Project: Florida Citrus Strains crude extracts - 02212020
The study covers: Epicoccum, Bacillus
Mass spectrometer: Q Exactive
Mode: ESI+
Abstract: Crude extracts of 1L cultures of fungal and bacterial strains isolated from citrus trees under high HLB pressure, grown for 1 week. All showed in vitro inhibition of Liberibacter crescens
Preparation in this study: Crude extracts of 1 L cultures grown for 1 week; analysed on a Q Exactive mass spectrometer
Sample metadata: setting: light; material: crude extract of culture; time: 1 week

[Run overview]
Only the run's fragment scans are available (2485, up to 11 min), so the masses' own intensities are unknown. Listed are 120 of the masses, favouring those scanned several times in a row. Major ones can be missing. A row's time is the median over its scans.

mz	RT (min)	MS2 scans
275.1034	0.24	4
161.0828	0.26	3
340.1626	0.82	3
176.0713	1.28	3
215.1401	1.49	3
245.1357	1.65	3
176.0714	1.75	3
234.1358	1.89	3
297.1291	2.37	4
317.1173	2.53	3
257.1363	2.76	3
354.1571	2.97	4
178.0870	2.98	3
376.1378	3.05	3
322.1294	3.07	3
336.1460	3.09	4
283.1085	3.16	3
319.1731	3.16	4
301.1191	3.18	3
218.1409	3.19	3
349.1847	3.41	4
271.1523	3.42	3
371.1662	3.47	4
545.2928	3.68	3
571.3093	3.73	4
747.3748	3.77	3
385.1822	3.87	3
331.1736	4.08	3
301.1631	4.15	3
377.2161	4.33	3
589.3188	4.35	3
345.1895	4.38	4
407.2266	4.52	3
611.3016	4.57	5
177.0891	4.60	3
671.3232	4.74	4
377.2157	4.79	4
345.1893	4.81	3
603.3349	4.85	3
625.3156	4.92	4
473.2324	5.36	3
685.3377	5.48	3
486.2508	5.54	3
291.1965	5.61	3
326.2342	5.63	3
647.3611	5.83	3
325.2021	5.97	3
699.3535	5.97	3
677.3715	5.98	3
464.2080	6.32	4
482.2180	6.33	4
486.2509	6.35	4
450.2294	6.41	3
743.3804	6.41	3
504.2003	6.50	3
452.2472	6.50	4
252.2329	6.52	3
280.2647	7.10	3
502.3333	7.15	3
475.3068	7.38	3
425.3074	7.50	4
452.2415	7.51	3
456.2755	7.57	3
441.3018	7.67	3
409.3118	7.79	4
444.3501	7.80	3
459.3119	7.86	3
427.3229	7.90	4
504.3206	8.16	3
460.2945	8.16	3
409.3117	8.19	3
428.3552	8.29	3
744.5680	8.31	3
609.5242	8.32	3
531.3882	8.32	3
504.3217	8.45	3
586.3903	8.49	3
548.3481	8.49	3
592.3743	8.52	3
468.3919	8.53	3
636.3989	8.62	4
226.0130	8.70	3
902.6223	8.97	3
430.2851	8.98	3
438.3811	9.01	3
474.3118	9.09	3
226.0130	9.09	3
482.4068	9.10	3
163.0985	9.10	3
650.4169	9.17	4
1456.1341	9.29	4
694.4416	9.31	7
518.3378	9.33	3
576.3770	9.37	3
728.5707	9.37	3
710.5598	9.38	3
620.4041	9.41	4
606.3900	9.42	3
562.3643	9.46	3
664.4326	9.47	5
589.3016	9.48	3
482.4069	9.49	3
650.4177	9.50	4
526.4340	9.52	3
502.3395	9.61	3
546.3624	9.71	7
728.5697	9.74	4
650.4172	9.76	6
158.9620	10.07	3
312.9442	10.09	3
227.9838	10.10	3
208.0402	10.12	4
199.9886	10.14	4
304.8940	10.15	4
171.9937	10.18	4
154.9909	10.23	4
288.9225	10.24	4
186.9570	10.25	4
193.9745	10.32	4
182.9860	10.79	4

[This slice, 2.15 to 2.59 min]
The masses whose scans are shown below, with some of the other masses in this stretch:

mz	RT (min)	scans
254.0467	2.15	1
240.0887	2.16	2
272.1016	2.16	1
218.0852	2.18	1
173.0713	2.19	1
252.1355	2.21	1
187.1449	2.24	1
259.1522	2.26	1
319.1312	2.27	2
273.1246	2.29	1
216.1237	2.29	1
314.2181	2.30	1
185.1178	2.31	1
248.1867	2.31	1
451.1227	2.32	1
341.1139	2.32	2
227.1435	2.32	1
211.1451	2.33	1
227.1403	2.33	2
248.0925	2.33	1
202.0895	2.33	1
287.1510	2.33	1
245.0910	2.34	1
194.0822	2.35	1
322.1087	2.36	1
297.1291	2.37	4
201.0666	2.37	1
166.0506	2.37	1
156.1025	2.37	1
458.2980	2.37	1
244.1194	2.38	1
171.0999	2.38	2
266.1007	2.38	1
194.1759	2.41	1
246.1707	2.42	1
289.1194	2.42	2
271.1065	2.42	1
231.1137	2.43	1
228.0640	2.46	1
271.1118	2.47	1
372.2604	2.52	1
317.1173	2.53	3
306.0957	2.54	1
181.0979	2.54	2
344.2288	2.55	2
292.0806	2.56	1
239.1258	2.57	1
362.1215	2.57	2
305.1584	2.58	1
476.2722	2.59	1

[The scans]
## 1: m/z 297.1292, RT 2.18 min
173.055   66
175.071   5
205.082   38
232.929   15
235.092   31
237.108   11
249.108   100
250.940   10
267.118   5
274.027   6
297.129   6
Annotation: Precursor loses C2H4O2 to 237.108. Fragment formulas: 249.108 C8H14N6NaO2+, 205.082 C6H10N6NaO+. C9H18N6NaO4+; most likely C9H18N6O4 as [M+Na]+. No structure assigned.
Chance of each structure for C9H18N6O4 [M+Na]+:
COCN(CO)c1nc(N)nc(N(CO)COC)n1 (in silico) (0.12)
COCN(COC)c1nc(N)nc(N(CO)CO)n1 (0.07)
COCNc1nc(NCOC)nc(N(CO)CO)n1 (0.06)
not listed (0.75)

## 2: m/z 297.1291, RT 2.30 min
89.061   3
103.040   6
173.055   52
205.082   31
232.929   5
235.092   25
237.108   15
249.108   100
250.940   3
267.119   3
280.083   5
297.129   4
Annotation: Precursor loses C2H4O2 to 237.108. Fragments: 249.108 C8H14N6NaO2+, 235.092 C7H12N6NaO2+, 205.082 C6H10N6NaO+. C9H18N6NaO4+; most likely C9H18N6O4 as [M+Na]+. No structure assigned.
Chance of each structure for C9H18N6O4 [M+Na]+:
COCN(CO)c1nc(N)nc(N(CO)COC)n1 (in silico) (0.12)
COCN(COC)c1nc(N)nc(N(CO)CO)n1 (0.07)
COCNc1nc(NCOC)nc(N(CO)CO)n1 (0.06)
not listed (0.75)

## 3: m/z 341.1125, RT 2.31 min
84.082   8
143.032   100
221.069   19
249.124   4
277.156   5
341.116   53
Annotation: By mass alone: 84.082 C5H10N+. Candidate ion formulas, none certain: C16H18N2NaO5+ 0.10. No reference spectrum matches.

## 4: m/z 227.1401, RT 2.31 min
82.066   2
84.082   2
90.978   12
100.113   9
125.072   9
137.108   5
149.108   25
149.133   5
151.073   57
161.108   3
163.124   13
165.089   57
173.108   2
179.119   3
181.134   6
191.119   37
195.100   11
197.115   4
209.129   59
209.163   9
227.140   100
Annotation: Precursor loses H2O to 209.129, 2 H2O to 191.119, CH2O2 + H2O to 163.124. Peaks explained: 209.129 C11H17N2O2+, 191.119 C11H15N2O+, 163.124 C10H15N2+, 149.108 C9H13N2+, 125.072 C6H9N2O+, 100.113 C6H14N+. C11H19N2O3+; most likely C11H18N2O3 as [M+H]+. No structure assigned.

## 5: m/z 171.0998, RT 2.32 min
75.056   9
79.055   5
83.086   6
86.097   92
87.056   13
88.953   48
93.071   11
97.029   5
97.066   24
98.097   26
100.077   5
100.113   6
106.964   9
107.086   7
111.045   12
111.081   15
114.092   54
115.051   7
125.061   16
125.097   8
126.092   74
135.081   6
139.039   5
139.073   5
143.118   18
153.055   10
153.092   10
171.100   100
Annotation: By mass alone: 126.092 C7H12NO+, 125.061 C7H9O2+, 114.092 C6H12NO+, 98.097 C6H12N+, 97.066 C6H9O+. No formula scored well. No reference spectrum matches.

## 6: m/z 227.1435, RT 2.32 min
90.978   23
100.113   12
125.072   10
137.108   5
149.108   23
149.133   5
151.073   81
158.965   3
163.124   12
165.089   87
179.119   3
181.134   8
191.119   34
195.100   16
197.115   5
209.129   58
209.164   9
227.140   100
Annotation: By mass alone: 149.133 C11H17+. No formula scored well. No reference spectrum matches.

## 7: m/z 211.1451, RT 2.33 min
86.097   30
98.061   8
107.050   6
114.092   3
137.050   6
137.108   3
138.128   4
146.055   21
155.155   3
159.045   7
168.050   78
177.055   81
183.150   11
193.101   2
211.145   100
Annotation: Precursor loses CO to 183.150. Assigned ions: 183.150 C10H19N2O+, 98.061 C5H8NO+, 86.097 C5H12N+. Best ion formula, uncertain: C11H19N2O2+. Some main peaks are unassigned, so the spectrum may be mixed.

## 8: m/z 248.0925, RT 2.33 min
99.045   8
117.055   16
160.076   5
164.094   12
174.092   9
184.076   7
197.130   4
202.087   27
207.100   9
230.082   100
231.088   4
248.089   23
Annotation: Assigned product ions: 230.082 C13H12NO3+, 202.087 C12H12NO2+. The ion is C13H14NO4+.

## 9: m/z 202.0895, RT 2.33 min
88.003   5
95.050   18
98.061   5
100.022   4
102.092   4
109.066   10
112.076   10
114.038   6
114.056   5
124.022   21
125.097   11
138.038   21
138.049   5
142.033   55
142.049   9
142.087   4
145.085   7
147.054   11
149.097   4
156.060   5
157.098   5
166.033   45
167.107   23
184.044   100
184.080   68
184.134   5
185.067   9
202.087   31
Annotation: Precursor loses H2O to 184.080. By mass alone: 125.097 C8H13O+, 112.076 C6H10NO+, 109.066 C7H9O+, 98.061 C5H8NO+, 95.050 C6H7O+. No formula scored well. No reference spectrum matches.

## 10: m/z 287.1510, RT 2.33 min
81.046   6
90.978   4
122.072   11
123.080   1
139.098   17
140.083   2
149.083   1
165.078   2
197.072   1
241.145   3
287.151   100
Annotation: Assigned product ions: 139.098 C6H11N4+, 122.072 C6H8N3+, 81.046 C4H5N2+. C15H19N4O2+; most likely C15H18N4O2 as [M+H]+. No structure assigned.
Chance of each structure for C15H18N4O2 [M+H]+:
Cc1ncc(CNC(=O)C(O)Cc2ccccc2)c(N)n1 (in silico) (0.23)
not listed (0.77)

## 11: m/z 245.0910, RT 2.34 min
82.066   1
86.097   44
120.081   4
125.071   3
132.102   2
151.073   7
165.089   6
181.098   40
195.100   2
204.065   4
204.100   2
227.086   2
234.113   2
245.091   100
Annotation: By mass alone: 125.071 C6H9N2O+, 120.081 C8H10N+, 86.097 C5H12N+. Commonly read as 86.097 (leucine or isoleucine immonium), though other structures fit. No formula scored well. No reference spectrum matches.

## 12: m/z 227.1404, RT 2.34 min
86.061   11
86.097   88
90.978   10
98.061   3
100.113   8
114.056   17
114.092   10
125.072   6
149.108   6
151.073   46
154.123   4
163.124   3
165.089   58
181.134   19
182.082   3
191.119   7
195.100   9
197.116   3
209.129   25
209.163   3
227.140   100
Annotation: Precursor loses H2O to 209.129, CH2O2 to 181.134. Assigned product ions: 209.129 C11H17N2O2+, 181.134 C10H17N2O+, 114.092 C6H12NO+, 114.056 C5H8NO2+, 86.097 C5H12N+, 86.061 C4H8NO+. C11H19N2O3+; most likely C11H18N2O3 as [M+H]+. No structure assigned.

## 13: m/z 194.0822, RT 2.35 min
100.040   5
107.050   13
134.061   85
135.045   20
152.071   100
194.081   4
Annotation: Fragments: 152.071 C8H10NO2+, 134.061 C8H8NO+. C10H12NO3+; most likely C10H11NO3 as [M+H]+. No structure assigned.
Chance of each structure for C10H11NO3 [M+H]+:
N-[2-(4-Hydroxyphenyl)-2-oxoethyl]acetamide, CC(=O)NCC(=O)c1ccc(O)cc1 (0.19)
N-acetyl-2-(4-hydroxyphenyl)acetamide, CC(=O)NC(=O)Cc1ccc(O)cc1 (0.03)
not listed (0.78)

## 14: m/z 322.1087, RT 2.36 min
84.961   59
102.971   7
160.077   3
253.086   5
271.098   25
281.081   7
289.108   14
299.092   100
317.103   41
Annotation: Probably not a sample metabolite as such: calcium adduct ion, CaC13H20N3O4+.

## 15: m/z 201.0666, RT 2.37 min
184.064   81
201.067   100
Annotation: The ion is C11H9N2O2+.

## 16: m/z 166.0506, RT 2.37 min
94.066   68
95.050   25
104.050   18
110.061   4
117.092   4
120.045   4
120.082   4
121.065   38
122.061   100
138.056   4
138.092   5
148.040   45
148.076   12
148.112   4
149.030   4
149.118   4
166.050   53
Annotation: Assigned product ions: 148.040 C8H6NO2+, 122.061 C7H8NO+, 94.066 C6H8N+. C8H8NO3+; most likely C8H7NO3 as [M+H]+. No structure assigned.
Chance of each structure for C8H7NO3 [M+H]+:
4-formamidobenzoic acid, O=CNc1ccc(C(=O)O)cc1 (0.21)
not listed (0.79)

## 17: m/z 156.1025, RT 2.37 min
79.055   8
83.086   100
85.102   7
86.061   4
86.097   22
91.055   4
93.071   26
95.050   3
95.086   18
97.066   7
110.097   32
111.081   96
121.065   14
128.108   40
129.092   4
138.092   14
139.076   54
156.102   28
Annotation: Peaks explained: 111.081 C7H11O+, 83.086 C6H11+. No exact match. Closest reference: Norepinephrine, NCC(O)c1ccc(O)c(O)c1 ([M+H-H2O]+ 152.0706), shifted by +4.0313 (+H4). 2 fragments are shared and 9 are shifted. That gives C8H14NO2+. The formula is firmer than the structure.

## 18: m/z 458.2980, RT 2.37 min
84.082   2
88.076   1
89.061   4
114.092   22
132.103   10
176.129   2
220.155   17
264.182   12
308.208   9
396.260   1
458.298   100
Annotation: Peaks explained: 220.155 C10H22NO4+, 114.092 C6H12NO+. Best ion formula, uncertain: C20H44NO10+.

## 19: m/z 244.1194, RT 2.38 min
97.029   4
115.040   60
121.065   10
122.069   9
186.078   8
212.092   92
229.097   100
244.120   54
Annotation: Precursor loses CH4O to 212.092. Candidate ion formulas, none certain: C11H18NO5+ 0.61. If right, neutral C11H17NO5, [M+H]+. Assuming C11H18NO5+: fragments: 212.092 C10H14NO4+, 115.040 C5H7O3+. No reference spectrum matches.

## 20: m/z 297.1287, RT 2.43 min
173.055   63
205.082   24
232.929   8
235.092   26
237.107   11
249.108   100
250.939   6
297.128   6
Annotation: Precursor loses C2H4O2 to 237.107. Peaks explained: 249.108 C8H14N6NaO2+, 235.092 C7H12N6NaO2+, 205.082 C6H10N6NaO+. C9H18N6NaO4+; most likely C9H18N6O4 as [M+Na]+. No structure assigned.
Chance of each structure for C9H18N6O4 [M+Na]+:
COCN(CO)c1nc(N)nc(N(CO)COC)n1 (in silico) (0.12)
COCN(COC)c1nc(N)nc(N(CO)CO)n1 (0.07)
COCNc1nc(NCOC)nc(N(CO)CO)n1 (0.06)
not listed (0.75)

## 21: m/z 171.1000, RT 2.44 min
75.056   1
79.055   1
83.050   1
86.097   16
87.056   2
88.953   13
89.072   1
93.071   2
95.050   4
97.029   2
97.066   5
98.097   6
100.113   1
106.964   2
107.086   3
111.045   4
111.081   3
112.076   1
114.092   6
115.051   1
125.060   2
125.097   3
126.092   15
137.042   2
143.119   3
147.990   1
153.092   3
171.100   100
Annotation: By mass alone: 126.092 C7H12NO+, 114.092 C6H12NO+, 111.045 C6H7O2+, 98.097 C6H12N+, 97.066 C6H9O+. No formula scored well. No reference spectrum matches.

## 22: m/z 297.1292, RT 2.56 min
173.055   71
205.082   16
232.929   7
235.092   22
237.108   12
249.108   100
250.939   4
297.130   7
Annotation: Precursor loses C2H4O2 to 237.108. Assigned ions: 249.108 C8H14N6NaO2+, 237.108 C7H14N6NaO2+, 235.092 C7H12N6NaO2+, 205.082 C6H10N6NaO+. C9H18N6NaO4+; most likely C9H18N6O4 as [M+Na]+. No structure assigned.
Chance of each structure for C9H18N6O4 [M+Na]+:
COCN(CO)c1nc(N)nc(N(CO)COC)n1 (in silico) (0.12)
COCN(COC)c1nc(N)nc(N(CO)CO)n1 (0.07)
COCNc1nc(NCOC)nc(N(CO)CO)n1 (0.06)
not listed (0.75)

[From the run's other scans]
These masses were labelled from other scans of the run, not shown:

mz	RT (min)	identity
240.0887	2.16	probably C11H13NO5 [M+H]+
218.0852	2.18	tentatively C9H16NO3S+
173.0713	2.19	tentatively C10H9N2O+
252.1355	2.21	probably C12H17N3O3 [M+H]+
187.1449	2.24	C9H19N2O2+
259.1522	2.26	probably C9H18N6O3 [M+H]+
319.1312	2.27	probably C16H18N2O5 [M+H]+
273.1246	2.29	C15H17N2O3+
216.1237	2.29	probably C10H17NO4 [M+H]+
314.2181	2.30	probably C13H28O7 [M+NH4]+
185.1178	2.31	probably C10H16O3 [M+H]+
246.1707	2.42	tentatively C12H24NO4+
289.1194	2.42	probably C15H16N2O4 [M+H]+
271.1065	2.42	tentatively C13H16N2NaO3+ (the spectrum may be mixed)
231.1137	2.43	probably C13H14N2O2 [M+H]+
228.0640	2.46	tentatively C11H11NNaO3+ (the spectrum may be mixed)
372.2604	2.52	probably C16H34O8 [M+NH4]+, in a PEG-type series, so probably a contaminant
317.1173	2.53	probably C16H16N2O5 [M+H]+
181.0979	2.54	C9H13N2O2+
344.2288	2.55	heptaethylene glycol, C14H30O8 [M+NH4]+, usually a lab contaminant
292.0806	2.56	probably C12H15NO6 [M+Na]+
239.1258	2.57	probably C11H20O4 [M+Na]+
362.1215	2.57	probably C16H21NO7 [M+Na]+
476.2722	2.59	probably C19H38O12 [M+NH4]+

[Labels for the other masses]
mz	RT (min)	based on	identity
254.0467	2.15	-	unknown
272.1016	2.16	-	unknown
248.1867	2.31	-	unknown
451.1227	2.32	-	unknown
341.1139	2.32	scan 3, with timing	probably [M+Na]+ of the molecule that gives 319.1312 (C16H18N2O5)
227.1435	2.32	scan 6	unknown
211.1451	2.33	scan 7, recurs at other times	tentatively C11H19N2O2+ (the spectrum may be mixed) (perhaps background, or a peak's tail)
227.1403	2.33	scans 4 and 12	probably C11H18N2O3 [M+H]+
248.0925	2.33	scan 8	C13H14NO4+
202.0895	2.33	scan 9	unknown
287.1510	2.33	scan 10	probably C15H18N4O2 [M+H]+
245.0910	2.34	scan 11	unknown
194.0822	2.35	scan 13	probably C10H11NO3 [M+H]+
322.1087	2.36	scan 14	probably a calcium adduct ion
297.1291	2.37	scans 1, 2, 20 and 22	probably C9H18N6O4 [M+Na]+
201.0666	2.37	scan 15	C11H9N2O2+
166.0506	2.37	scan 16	probably C8H7NO3 [M+H]+
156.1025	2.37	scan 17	C8H14NO2+
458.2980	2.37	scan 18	tentatively C20H44NO10+
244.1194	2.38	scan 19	unknown
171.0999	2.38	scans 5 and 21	unknown
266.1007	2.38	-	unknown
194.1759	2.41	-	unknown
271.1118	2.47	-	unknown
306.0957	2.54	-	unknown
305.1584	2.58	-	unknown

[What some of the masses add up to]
- At 2.27 min, 2 masses probably come from one molecule, C16H18N2O5: 319.1312 [M+H]+ and 341.1139 [M+Na]+.